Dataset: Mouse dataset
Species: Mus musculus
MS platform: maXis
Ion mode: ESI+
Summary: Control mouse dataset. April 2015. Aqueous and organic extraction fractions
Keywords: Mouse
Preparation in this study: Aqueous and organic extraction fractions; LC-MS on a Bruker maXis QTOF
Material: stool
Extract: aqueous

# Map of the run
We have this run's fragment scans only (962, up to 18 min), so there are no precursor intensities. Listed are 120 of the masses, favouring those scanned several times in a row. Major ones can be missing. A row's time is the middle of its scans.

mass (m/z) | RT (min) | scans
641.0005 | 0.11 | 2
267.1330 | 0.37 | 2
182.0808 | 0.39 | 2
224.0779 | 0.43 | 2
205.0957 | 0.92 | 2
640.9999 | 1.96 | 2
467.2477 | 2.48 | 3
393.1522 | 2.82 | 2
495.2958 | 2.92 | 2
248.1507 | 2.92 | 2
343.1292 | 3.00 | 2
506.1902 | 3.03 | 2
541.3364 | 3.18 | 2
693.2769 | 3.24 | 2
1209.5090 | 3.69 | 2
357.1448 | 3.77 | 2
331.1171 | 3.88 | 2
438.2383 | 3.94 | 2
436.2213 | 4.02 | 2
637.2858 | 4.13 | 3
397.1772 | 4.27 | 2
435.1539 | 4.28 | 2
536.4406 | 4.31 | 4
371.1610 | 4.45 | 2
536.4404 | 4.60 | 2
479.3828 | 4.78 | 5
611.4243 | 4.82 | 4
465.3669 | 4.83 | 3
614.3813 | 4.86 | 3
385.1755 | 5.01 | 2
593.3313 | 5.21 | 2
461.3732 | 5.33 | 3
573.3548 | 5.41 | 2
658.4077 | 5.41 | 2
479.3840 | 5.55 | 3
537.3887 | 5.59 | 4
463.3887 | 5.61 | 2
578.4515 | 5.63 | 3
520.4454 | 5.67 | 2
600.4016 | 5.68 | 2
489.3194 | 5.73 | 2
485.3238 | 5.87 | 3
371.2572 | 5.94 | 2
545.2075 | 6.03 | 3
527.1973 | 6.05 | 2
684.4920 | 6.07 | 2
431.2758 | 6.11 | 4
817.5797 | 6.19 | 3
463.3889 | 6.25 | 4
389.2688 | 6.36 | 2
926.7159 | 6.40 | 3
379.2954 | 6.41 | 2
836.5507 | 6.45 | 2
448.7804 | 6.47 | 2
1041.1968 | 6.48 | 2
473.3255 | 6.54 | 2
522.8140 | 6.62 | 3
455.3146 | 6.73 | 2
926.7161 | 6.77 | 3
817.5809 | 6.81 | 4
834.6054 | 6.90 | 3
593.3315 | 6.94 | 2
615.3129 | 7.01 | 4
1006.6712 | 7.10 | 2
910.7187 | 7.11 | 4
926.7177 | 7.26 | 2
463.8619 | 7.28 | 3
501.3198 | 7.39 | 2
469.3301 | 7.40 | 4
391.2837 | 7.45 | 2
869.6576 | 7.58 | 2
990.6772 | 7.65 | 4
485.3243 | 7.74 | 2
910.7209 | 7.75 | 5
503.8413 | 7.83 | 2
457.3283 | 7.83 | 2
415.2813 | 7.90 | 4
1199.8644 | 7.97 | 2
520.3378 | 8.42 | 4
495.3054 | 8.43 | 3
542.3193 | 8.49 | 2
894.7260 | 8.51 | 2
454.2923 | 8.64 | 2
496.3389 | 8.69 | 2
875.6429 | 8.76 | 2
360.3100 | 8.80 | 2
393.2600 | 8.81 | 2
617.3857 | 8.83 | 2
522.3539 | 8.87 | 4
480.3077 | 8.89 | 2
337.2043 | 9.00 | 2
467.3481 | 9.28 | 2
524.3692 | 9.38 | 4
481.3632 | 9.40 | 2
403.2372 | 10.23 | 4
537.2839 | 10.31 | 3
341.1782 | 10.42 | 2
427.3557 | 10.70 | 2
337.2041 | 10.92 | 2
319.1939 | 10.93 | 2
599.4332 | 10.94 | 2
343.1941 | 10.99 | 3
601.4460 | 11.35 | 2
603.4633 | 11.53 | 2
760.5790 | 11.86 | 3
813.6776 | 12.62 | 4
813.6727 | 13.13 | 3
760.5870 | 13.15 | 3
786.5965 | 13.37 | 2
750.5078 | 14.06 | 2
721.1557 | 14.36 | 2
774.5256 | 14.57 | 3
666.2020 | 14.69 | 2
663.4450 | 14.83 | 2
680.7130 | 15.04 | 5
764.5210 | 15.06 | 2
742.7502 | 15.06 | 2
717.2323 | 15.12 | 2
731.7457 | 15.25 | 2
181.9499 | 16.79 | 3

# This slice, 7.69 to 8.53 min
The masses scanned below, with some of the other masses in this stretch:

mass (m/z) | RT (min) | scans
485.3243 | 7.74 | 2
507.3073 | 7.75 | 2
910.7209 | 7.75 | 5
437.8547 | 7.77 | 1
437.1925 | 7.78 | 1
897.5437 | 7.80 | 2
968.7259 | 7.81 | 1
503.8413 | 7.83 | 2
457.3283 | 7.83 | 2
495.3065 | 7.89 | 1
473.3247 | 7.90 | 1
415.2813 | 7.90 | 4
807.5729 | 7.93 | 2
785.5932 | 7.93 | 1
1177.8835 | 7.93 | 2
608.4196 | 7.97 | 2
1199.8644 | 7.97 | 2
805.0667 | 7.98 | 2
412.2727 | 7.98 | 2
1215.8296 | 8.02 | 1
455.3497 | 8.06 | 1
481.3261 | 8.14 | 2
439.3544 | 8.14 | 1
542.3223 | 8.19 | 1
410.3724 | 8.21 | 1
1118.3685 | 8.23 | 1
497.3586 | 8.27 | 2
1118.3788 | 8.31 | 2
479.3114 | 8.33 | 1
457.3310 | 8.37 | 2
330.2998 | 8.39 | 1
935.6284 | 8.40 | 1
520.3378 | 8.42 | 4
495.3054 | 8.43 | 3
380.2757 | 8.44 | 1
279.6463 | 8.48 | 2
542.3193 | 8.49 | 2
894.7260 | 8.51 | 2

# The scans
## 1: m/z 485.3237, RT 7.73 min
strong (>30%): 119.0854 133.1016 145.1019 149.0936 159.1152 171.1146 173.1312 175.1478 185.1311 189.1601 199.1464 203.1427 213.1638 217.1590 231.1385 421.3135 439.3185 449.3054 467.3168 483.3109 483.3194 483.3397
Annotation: Ion C30H45O5+, likely [M+H]+ of C30H44O5; structure open.
Peak formulas, by exact mass: 467.3168 = C30H43O4+ (H2O lost); 449.3054 = C30H41O3+ (2 H2O lost); 439.3185 = C29H43O3+ (CH2O2 lost); 231.1385 = C15H19O2+; 217.1590 = C15H21O+; 213.1638 = C16H21+; 203.1427 = C14H19O+; 199.1464 = C15H19+; 185.1311 = C14H17+; 175.1478 = C13H19+; 173.1312 = C13H17+; 159.1152 = C12H15+; 133.1016 = C10H13+; 119.0854 = C9H11+

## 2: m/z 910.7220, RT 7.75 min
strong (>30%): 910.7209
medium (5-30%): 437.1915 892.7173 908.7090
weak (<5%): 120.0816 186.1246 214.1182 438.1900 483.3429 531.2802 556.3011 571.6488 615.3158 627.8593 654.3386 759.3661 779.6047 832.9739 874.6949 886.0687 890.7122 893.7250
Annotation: Neutral losses: HF to 890.7122, 2 H2O to 874.6949.

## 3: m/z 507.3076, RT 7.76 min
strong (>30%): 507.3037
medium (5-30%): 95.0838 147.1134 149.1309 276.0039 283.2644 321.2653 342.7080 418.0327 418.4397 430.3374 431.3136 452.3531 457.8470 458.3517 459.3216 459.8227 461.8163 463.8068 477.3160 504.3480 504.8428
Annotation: Comes out with scan 1, and the two masses fit one molecule, C30H44O5, as [M+H]+ there and [M+Na]+ here. So this ion is probably C30H44NaO5+.

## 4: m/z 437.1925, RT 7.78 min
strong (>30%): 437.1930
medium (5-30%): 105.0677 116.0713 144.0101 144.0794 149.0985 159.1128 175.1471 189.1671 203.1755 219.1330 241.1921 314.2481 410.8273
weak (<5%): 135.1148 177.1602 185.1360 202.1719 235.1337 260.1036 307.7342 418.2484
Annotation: Tentative composition C24H30NaO6+. This ion alone may not settle the call.

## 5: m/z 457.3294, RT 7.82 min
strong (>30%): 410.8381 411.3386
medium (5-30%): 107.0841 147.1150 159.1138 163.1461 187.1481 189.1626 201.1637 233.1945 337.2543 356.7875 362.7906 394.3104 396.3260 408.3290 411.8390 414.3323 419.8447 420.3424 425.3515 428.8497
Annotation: Tentative composition C29H45O4+. A better scan would help confirm this. Some main peaks are unassigned, so the spectrum may be mixed.

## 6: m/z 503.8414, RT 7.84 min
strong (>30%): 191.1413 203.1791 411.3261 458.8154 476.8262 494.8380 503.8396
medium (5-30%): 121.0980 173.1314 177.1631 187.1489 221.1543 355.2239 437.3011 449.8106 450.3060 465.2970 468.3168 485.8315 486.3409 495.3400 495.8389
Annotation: Tentative composition C18H6BrCl2KNO5+. Some main peaks are unassigned, so the spectrum may be mixed.

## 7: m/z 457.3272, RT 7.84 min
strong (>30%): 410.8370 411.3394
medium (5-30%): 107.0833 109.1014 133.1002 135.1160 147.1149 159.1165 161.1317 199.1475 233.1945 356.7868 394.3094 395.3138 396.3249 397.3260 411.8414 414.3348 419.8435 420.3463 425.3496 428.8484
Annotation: Tentative composition C29H45O4+. A better scan would help confirm this. Some main peaks are unassigned, so the spectrum may be mixed.

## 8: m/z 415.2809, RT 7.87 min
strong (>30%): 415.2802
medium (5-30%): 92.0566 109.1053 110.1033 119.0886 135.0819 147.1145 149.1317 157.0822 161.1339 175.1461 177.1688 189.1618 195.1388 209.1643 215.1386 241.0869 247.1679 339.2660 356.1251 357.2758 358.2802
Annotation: [M+Na]+ of C24H40O4; a weak lead is ChenoDeoxyCholic acid, CC(CCC(=O)O)C1CCC2C3C(O)CC4CC(O)CCC4(C)C3CCC12C or something close to it.

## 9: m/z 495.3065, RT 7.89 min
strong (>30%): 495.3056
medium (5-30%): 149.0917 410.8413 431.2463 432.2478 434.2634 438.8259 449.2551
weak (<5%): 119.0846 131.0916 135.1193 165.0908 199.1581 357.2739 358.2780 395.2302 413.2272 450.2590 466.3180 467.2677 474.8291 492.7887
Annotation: Tentative composition C29H44NaO5+. This ion alone may not settle the call.

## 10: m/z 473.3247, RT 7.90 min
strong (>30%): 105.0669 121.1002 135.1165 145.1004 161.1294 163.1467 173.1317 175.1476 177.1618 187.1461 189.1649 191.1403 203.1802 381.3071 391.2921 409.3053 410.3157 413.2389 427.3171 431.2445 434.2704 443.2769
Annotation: Tentative composition C29H45O5+.

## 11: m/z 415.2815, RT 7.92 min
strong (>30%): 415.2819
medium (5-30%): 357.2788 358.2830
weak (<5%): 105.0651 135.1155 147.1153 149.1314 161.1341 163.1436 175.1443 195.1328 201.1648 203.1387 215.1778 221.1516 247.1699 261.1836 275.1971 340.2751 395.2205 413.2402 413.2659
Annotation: [M+Na]+ of C24H40O4; probably Deoxycholic acid, CC(CCC(=O)O)C1CCC2C3CCC4CC(O)CCC4(C)C3CC(O)C12C or a near isomer.
Peak formulas, by exact mass: 415.2819 = C24H40NaO4+ (precursor); 357.2788 = C24H37O2+; 340.2751 = C24H36O+•; 261.1836 = C17H25O2+ (C7H15NaO2 lost); 247.1699 = C16H23O2+ (C8H17NaO2 lost); 203.1387 = C12H20NaO+; 149.1314 = C11H17+; 147.1153 = C11H15+; 135.1155 = C10H15+
Chance of each structure for C24H40O4 [M+Na]+: Deoxycholic acid, CC(CCC(=O)O)C1CCC2C3CCC4CC(O)CCC4(C)C3CC(O)C12C: 0.32; CC(CCC(=O)O)C1CCC2C3CCC4CC(O)CCC4(C)C3C(O)CC12C: 0.08; CC(CCC(=O)O)C1CC(O)C2C3CCC4CC(O)CCC4(C)C3CCC12C: 0.04; Avideoxycholic acid, CC(CCC(=O)O)C1C(O)CC2C3CCC4CC(O)CCC4(C)C3CCC21C: 0.04; 1beta,3alpha-Dihydroxy-5beta-cholan-24-oic Acid, CC(CCC(=O)O)C1CCC2C3CCC4CC(O)CC(O)C4(C)C3CCC12C: 0.03; something else: 0.49

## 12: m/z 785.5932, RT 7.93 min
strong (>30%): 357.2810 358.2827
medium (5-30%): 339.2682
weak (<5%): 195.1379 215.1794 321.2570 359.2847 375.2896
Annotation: Comes out with scan 11, and the two masses fit one molecule, C24H40O4, as [M+Na]+ there and [2M+H]+ here. That would make the ion C48H81O8+.

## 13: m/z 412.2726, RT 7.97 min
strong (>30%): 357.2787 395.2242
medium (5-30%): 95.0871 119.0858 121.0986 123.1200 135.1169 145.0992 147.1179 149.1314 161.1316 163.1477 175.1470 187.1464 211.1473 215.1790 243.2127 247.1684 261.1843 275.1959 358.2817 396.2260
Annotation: By mass alone: 163.1477 C12H19+, 161.1316 C12H17+, 149.1314 C11H17+, 135.1169 C10H15+, 119.0858 C9H11+.

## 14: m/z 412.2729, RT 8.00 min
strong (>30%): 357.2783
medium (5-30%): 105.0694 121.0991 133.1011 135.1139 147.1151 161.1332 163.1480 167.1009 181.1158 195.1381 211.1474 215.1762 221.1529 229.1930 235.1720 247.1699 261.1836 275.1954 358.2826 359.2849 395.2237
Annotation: By mass alone: 163.1480 C12H19+, 133.1011 C10H13+, 105.0694 C8H9+.

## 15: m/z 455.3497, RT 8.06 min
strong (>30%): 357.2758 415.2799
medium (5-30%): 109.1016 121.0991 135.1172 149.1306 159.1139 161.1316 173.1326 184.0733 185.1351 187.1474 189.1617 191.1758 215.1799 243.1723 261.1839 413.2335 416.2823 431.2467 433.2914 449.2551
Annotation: Composition C30H47O3+; not identified further. Some main peaks are unassigned, so the spectrum may be mixed.

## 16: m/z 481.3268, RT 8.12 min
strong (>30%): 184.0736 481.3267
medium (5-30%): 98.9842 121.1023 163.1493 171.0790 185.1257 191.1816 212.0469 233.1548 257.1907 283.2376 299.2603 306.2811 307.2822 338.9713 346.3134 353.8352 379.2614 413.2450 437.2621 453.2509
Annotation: Unknown.

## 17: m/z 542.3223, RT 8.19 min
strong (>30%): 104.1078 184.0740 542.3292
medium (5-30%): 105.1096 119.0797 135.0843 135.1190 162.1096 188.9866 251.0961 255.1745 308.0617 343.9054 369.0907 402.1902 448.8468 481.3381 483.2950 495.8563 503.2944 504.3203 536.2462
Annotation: Level 3: LPC 20:5 | C28H48NO7P | [M+H]+.
Peak formulas, by exact mass: 503.2944 = C25H46NO7P+•; 255.1745 = C18H23O+

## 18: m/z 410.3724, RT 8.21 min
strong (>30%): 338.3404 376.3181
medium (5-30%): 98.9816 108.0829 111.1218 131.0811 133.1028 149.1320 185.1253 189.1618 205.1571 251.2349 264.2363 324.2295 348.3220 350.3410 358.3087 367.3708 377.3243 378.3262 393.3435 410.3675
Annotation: Neutral losses: NH3 to 393.3435. Formula candidates: C24H48N3O2+, score 0.81. If right, neutral C24H47N3O2, [M+H]+. If C24H48N3O2+: peaks explained: 393.3435 C24H45N2O2+, 350.3410 C23H44NO+, 348.3220 C23H42NO+, 338.3404 C22H44NO+, 251.2349 C17H31O+, 205.1571 C14H21O+, 189.1618 C14H21+, 149.1320 C11H17+, 131.0811 C5H11N2O2+.

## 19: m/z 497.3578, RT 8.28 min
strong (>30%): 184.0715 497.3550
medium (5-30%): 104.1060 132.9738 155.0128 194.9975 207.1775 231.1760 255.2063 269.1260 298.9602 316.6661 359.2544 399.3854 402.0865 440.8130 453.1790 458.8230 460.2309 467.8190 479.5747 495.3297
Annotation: By mass alone: 104.1060 C5H14NO+. Often a marker: 104.1060 (choline); isomers are possible.

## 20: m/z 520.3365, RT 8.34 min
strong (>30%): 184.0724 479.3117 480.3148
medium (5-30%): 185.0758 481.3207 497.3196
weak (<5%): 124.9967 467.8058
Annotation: Tentative composition C26H51NO7P+. A better scan would help confirm this.
Peak formulas, by exact mass: 479.3117 = C24H48O7P+ (C2H3N lost); 184.0724 = C5H15NO4P+

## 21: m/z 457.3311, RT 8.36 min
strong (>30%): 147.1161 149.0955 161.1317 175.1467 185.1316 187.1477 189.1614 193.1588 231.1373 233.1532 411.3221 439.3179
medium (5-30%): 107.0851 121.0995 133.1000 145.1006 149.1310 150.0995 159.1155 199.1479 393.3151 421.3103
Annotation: Ion C29H45O4+, likely [M+H]+ of C29H44O4; structure open.
Peak formulas, by exact mass: 439.3179 = C29H43O3+ (H2O lost); 421.3103 = C29H41O2+ (2 H2O lost); 411.3221 = C28H43O2+ (CH2O2 lost); 393.3151 = C28H41O+ (CH2O2 + H2O lost); 233.1532 = C15H21O2+; 231.1373 = C15H19O2+; 199.1479 = C15H19+; 193.1588 = C13H21O+; 189.1614 = C14H21+; 187.1477 = C14H19+; 185.1316 = C14H17+; 175.1467 = C13H19+; 161.1317 = C12H17+; 159.1155 = C12H15+; 149.1310 = C11H17+; 149.0955 = C10H13O+; 147.1161 = C11H15+; 145.1006 = C11H13+; 133.1000 = C10H13+; 121.0995 = C9H13+; 107.0851 = C8H11+
Chance of each structure for C29H44O4 [M+H]+: 30-Norhederagenin, C=C1CCC2(C(=O)O)CCC3(C)C(=CCC4C5(C)CCC(O)C(C)(CO)C5CCC43C)C2C1: 0.11; CC(C)=CCCC1=C2C(CC3(C)C2CC(O)C2C4(C)CCC(O)C(C)C4CCC23C)OC1=O: 0.04; something else: 0.85

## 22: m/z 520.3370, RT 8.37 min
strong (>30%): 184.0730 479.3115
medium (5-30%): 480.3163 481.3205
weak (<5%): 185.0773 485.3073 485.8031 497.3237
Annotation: Composition C26H51NO7P+; not identified further.
Peak formulas, by exact mass: 479.3115 = C24H48O7P+ (C2H3N lost); 184.0730 = C5H15NO4P+

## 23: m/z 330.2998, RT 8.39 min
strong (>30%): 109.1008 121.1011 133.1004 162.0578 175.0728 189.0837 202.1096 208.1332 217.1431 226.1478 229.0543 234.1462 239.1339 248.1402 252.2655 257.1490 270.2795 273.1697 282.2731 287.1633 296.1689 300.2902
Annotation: Tentative composition C19H40NO3+. Some main peaks are unassigned, so the spectrum may be mixed.

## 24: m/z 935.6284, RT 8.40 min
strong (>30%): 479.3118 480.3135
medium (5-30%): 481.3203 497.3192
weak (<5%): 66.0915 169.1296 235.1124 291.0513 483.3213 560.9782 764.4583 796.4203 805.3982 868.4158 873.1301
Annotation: Tentative composition C58H88NaO8+.
Peak formulas, by exact mass: 235.1124 = C17H15O+

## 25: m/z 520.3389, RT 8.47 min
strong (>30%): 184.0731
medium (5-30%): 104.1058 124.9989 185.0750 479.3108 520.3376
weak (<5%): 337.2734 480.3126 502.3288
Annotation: LPC 18:2, C26H50NO7P, [M+H]+; lysophosphatidylcholine by its class-specific fragments.
Peak formulas, by exact mass: 520.3376 = C26H51NO7P+ (precursor); 502.3288 = C26H49NO6P+ (H2O lost); 479.3108 = C24H48O7P+ (C2H3N lost); 184.0731 = C5H15NO4P+; 124.9989 = C2H6O4P+; 104.1058 = C5H14NO+

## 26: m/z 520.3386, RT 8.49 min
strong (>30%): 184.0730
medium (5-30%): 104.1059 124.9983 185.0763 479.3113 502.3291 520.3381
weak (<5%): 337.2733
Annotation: lysophosphatidylcholine; LPC 18:2; C26H50NO7P; [M+H]+. The chain is known only by its carbons and double bonds.
Peak formulas, by exact mass: 520.3381 = C26H51NO7P+ (precursor); 502.3291 = C26H49NO6P+ (H2O lost); 479.3113 = C24H48O7P+ (C2H3N lost); 184.0730 = C5H15NO4P+; 124.9983 = C2H6O4P+; 104.1059 = C5H14NO+

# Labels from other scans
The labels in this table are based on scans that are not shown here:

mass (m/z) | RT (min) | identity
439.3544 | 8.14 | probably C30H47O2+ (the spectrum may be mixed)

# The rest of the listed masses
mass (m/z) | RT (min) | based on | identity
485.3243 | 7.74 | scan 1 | probably C30H44O5 [M+H]+
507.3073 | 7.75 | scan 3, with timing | probably [M+Na]+ of the molecule that gives 485.3243 (C30H44O5)
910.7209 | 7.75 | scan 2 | unassigned
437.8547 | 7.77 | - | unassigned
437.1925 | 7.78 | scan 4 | tentatively C24H30NaO6+
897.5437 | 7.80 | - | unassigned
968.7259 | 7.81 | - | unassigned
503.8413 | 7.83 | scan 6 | tentatively C18H6BrCl2KNO5+ (the spectrum may be mixed)
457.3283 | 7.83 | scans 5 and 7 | tentatively C29H45O4+ (the spectrum may be mixed)
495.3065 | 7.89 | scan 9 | tentatively C29H44NaO5+
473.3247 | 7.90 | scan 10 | tentatively C29H45O5+
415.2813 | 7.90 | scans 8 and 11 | likely Deoxycholic acid or an isomer, C24H40O4 [M+Na]+
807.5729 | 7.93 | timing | probably [2M+Na]+ of the molecule that gives 415.2813 (likely Deoxycholic acid or an isomer)
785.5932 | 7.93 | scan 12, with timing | probably [2M+H]+ of the molecule that gives 415.2813 (likely Deoxycholic acid or an isomer)
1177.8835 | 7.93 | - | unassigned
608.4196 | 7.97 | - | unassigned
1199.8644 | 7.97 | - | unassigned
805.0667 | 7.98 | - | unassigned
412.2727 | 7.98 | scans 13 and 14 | unassigned
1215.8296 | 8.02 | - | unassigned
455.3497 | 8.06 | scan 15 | probably C30H47O3+ (the spectrum may be mixed)
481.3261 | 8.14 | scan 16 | unassigned
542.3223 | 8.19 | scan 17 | LPC 20:5, C28H48NO7P [M+H]+
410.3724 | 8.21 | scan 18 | unassigned
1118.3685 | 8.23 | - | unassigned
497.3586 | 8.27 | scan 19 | unassigned
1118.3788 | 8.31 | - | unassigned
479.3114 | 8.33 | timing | probably [M+Na]+ of the molecule that gives 457.3310 (C29H44O4)
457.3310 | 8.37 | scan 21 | probably C29H44O4 [M+H]+
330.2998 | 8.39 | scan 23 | tentatively C19H40NO3+ (the spectrum may be mixed)
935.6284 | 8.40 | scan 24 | tentatively C58H88NaO8+
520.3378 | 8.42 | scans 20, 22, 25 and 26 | LPC 18:2, C26H50NO7P [M+H]+
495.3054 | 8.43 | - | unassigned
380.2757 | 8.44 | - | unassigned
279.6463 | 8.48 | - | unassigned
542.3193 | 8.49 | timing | probably [M+Na]+ of the molecule that gives 520.3378 (LPC 18:2)
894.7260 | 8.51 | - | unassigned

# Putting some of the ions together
- At 7.74 min, 2 masses probably come from one molecule, C30H44O5: 485.3243 [M+H]+ and 507.3073 [M+Na]+.
- At 7.90 min, 3 masses probably come from one molecule, likely Deoxycholic acid or an isomer (C24H40O4): 415.2813 [M+Na]+, 785.5932 [2M+H]+ and 807.5729 [2M+Na]+.
- At 8.37 min, 2 masses probably come from one molecule, C29H44O4: 457.3310 [M+H]+ and 479.3114 [M+Na]+.
- At 8.42 min, 2 masses probably come from one molecule, LPC 18:2 (C26H50NO7P): 520.3378 [M+H]+ and 542.3193 [M+Na]+.